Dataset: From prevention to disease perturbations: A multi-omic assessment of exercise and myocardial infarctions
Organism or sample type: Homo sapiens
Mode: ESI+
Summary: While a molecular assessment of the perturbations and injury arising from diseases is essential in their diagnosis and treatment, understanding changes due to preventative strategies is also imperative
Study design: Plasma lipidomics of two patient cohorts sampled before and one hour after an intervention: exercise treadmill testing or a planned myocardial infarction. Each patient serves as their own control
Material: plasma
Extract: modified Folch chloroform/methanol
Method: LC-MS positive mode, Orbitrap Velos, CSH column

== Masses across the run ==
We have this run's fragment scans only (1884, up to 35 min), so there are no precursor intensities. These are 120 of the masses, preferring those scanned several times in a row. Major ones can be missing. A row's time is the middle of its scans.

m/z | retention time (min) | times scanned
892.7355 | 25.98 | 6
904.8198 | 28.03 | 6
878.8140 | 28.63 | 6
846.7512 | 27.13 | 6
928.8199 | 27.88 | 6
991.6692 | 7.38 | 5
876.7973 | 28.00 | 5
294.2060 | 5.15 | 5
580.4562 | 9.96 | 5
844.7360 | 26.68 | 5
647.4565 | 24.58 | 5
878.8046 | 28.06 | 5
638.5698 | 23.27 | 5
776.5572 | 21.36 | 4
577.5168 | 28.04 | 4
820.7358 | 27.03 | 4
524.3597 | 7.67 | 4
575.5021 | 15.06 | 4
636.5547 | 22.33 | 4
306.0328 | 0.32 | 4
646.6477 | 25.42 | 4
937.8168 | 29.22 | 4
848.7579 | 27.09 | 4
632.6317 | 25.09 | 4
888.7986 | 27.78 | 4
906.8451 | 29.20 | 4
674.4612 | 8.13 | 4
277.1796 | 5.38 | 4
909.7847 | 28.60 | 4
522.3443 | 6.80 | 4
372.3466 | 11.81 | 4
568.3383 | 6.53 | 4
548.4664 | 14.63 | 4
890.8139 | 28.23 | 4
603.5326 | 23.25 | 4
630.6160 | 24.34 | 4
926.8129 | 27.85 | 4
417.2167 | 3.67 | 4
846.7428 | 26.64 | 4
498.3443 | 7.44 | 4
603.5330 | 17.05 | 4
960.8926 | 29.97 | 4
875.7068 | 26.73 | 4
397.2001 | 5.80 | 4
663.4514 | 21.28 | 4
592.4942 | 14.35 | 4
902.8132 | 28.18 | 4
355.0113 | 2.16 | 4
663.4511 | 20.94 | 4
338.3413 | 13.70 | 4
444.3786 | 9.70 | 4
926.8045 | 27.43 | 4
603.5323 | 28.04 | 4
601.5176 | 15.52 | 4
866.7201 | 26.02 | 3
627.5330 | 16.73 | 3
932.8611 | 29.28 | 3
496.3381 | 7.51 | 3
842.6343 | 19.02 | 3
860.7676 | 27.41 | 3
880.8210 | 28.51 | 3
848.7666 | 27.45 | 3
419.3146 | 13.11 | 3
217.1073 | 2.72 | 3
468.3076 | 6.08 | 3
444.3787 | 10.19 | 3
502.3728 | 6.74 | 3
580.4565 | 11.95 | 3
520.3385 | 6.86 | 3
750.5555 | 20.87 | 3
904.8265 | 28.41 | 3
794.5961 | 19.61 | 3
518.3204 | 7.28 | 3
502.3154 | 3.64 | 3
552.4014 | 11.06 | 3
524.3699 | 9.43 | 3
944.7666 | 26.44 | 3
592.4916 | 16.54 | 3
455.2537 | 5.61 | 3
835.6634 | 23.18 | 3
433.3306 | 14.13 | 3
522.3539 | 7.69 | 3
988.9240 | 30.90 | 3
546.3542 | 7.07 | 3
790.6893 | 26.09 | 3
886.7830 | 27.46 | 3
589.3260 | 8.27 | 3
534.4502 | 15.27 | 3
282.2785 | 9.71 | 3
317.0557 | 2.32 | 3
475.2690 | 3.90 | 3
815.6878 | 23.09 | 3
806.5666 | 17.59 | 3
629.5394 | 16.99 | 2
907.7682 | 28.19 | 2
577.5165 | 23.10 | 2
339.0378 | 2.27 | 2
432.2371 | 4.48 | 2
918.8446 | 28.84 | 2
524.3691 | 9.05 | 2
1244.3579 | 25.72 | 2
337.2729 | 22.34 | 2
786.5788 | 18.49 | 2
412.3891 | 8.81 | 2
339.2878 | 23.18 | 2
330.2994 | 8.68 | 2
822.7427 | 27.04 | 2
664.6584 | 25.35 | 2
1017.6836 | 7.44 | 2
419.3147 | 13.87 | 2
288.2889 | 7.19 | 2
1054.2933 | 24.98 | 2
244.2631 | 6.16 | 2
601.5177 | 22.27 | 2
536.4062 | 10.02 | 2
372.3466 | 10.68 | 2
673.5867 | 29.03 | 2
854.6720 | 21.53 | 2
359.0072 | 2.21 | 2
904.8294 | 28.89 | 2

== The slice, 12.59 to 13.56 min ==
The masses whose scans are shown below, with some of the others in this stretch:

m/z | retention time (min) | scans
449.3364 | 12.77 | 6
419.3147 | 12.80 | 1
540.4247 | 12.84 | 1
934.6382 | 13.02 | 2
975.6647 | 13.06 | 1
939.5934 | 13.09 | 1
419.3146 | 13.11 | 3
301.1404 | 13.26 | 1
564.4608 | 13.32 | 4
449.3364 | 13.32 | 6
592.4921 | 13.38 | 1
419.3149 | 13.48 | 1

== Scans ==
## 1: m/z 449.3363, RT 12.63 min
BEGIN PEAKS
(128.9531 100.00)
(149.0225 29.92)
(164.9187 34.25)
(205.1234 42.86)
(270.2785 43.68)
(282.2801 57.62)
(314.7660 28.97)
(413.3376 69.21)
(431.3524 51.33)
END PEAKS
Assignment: Ion formula probably C26H45N2O4+. A better scan would help confirm this.

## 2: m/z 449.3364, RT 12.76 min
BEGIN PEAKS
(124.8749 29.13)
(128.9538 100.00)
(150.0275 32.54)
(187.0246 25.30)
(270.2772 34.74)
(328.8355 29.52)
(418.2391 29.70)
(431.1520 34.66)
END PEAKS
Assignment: Ion formula probably C26H45N2O4+. A better scan would help confirm this.

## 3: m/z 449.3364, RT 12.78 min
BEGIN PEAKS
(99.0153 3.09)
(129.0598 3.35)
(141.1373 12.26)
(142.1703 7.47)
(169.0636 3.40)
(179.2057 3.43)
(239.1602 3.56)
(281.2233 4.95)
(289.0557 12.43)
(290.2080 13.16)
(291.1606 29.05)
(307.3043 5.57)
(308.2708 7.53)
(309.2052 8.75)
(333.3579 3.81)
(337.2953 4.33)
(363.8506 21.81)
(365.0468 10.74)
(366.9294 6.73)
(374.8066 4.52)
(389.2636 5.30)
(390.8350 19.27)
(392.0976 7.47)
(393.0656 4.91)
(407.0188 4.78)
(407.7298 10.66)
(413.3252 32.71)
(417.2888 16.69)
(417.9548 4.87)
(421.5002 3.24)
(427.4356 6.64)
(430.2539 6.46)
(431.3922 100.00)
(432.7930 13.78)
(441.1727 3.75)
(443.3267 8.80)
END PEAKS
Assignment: Ion formula probably C26H45N2O4+. A better scan would help confirm this. Some main peaks are unassigned, so the spectrum may be mixed.

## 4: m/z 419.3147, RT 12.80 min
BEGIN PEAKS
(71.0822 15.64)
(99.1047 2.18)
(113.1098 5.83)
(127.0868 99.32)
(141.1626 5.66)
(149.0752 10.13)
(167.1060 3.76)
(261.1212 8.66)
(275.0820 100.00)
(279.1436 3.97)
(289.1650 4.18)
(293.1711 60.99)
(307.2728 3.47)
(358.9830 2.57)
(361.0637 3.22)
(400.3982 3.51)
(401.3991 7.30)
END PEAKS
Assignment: Ion formula probably C26H43O4+. A better scan would help confirm this. Some main peaks are unassigned, so the spectrum may be mixed.

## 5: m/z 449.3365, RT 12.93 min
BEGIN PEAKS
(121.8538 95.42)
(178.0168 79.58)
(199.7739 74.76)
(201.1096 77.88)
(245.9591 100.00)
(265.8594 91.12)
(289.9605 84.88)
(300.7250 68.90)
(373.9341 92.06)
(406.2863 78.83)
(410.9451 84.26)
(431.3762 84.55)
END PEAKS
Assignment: Ion formula probably C26H45N2O4+. A better scan would help confirm this.

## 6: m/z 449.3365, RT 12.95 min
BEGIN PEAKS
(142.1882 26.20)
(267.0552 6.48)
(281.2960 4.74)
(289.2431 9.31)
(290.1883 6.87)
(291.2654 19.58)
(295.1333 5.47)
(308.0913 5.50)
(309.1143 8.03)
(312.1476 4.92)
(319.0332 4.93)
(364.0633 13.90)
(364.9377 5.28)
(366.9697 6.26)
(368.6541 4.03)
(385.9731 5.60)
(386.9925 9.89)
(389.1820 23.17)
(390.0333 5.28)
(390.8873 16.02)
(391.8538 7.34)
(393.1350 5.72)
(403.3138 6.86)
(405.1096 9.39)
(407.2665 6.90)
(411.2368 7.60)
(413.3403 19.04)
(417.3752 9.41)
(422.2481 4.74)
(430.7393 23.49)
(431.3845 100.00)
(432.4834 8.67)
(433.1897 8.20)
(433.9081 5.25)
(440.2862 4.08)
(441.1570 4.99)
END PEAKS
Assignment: Ion formula probably C26H45N2O4+. A better scan would help confirm this. Some main peaks are unassigned, so the spectrum may be mixed.

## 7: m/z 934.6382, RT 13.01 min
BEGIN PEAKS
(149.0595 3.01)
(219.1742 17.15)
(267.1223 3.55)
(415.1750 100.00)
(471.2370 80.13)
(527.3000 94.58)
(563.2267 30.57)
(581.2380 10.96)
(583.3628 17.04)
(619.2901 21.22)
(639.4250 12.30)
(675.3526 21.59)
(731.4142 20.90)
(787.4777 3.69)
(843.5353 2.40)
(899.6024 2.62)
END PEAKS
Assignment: Tentatively CC(C)(C)c1cc(CCC(=O)OCC(CO)(COC(=O)CCc2cc(C(C)(C)C)c(O)c(C(C)(C)C)c2)COC(=O)CCc2cc(C(C)(C)C)c(O)c(C(C)(C)C)c2)cc(C(C)(C)C)c1O (C56H84O10, [M+NH4]+). Estimated probability 0.70.
Peaks: m/z 219.1742 C15H23O+; m/z 415.1750 C23H27O7+; m/z 471.2370 C27H35O7+; m/z 527.3000 C31H43O7+; m/z 581.2380 C32H37O10+; m/z 583.3628 C35H51O7+; m/z 639.4250 C39H59O7+
Possible structures for C56H84O10 [M+NH4]+ (probability): 70% CC(C)(C)c1cc(CCC(=O)OCC(CO)(COC(=O)CCc2cc(C(C)(C)C)c(O)c(C(C)(C)C)c2)COC(=O)CCc2cc(C(C)(C)C)c(O)c(C(C)(C)C)c2)cc(C(C)(C)C)c1O; 30% none of these

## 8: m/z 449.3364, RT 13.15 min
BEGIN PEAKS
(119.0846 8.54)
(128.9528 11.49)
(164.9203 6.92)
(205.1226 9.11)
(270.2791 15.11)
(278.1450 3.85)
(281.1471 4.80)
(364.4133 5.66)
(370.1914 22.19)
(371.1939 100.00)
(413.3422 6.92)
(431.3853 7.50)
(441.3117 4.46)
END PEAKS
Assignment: Composition C26H45N2O4+; not identified further. A better scan would help confirm this.

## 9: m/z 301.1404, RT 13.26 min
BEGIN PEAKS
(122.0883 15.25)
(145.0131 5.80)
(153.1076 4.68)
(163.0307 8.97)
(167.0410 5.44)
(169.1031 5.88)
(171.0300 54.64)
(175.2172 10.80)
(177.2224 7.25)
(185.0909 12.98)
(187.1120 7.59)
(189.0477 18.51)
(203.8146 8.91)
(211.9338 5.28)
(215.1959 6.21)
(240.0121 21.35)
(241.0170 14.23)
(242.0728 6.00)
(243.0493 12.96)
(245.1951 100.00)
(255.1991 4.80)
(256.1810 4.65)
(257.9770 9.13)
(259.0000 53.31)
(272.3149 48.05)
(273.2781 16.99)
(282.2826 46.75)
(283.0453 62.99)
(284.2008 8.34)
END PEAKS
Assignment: Ion formula probably C16H22NaO4+. A better scan would help confirm this.

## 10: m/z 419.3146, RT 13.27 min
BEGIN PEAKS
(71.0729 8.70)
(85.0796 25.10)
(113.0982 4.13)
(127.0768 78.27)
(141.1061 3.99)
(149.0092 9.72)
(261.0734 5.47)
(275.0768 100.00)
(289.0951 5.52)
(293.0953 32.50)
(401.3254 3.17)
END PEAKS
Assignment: Ion formula probably C26H43O4+. A better scan would help confirm this. Some main peaks are unassigned, so the spectrum may be mixed.

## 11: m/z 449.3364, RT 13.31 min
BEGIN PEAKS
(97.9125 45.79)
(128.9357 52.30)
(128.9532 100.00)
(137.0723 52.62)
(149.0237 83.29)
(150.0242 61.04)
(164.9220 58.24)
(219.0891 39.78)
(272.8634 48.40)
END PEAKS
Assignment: Ion formula probably C26H45N2O4+. A better scan would help confirm this.

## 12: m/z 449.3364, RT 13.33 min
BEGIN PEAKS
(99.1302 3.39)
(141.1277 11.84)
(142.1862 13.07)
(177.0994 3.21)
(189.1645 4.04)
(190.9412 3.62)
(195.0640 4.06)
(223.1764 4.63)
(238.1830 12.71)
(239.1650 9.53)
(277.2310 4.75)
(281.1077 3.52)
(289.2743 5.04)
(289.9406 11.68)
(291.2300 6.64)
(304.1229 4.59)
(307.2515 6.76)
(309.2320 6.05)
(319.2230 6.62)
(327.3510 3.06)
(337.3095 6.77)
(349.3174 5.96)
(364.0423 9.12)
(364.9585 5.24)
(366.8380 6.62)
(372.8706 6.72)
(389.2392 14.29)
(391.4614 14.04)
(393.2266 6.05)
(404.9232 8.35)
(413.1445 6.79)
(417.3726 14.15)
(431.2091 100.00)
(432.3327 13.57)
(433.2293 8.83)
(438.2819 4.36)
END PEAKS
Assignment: Ion formula probably C26H45N2O4+. A better scan would help confirm this. Some main peaks are unassigned, so the spectrum may be mixed.

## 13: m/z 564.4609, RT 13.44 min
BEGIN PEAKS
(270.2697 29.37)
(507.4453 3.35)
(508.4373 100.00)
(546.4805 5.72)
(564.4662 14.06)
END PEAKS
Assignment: Candidate ion formulas, none certain: C34H62NO5+ 0.49.

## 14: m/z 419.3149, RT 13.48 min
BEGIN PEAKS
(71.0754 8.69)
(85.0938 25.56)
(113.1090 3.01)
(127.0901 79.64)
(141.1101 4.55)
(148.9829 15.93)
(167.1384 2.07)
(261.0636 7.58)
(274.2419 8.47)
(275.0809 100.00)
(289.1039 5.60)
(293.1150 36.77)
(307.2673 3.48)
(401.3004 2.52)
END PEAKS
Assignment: Ion formula probably C26H43O4+. A better scan would help confirm this. Some main peaks are unassigned, so the spectrum may be mixed.

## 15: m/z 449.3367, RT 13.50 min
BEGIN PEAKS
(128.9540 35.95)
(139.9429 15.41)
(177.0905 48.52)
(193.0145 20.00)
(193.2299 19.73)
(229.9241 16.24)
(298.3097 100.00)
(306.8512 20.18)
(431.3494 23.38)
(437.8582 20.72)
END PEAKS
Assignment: Ion formula probably C26H45N2O4+.

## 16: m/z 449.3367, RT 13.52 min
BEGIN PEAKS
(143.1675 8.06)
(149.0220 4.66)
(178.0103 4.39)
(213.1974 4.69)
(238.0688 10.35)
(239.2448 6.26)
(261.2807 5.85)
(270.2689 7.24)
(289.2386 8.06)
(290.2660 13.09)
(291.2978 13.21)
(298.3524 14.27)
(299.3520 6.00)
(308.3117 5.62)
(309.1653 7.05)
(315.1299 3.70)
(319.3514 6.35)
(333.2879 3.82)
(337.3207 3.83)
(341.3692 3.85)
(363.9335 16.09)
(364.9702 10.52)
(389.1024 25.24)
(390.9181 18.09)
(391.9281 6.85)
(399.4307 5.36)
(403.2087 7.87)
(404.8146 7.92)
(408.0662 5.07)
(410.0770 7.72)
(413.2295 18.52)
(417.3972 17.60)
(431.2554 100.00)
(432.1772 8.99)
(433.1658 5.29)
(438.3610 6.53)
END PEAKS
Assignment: Ion formula probably C26H45N2O4+. A better scan would help confirm this. Some main peaks are unassigned, so the spectrum may be mixed.

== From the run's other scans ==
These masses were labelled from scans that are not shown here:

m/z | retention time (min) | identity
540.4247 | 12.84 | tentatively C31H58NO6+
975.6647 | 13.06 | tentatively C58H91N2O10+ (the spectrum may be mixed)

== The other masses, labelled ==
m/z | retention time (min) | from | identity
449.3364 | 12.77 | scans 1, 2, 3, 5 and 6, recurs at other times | tentatively C26H45N2O4+ (perhaps background, or a peak's tail)
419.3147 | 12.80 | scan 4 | tentatively C26H43O4+ (the spectrum may be mixed)
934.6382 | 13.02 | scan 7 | tentatively CC(C)(C)c1cc(CCC(=O)OCC(CO)(COC(=O)CCc2cc(C(C)(C)C)c(O)c(C(C)(C)C)c2)COC(=O)CCc2cc(C(C)(C)C)c(O)c(C(C)(C)C)c2)cc(C(C)(C)C)c1O, C56H84O10 [M+NH4]+, usually a lab contaminant
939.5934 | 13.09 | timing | probably [M+Na]+ of the molecule that gives 934.6382 (C56H84O10), usually a lab contaminant
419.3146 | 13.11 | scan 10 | tentatively C26H43O4+ (the spectrum may be mixed)
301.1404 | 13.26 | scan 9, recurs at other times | tentatively C16H22NaO4+ (perhaps background, or a peak's tail)
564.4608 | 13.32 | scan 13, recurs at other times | not assigned (perhaps background, or a peak's tail)
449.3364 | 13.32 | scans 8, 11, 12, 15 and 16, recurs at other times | probably C26H45N2O4+ (perhaps background, or a peak's tail)
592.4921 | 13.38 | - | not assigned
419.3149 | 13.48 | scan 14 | tentatively C26H43O4+ (the spectrum may be mixed)

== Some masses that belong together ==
- At 13.02 min, 2 masses probably come from one molecule, tentatively CC(C)(C)c1cc(CCC(=O)OCC(CO)(COC(=O)CCc2cc(C(C)(C)C)c(O)c(C(C)(C)C)c2)COC(=O)CCc2cc(C(C)(C)C)c(O)c(C(C)(C)C)c2)cc(C(C)(C)C)c1O (C56H84O10), usually a lab contaminant: 934.6382 [M+NH4]+ and 939.5934 [M+Na]+.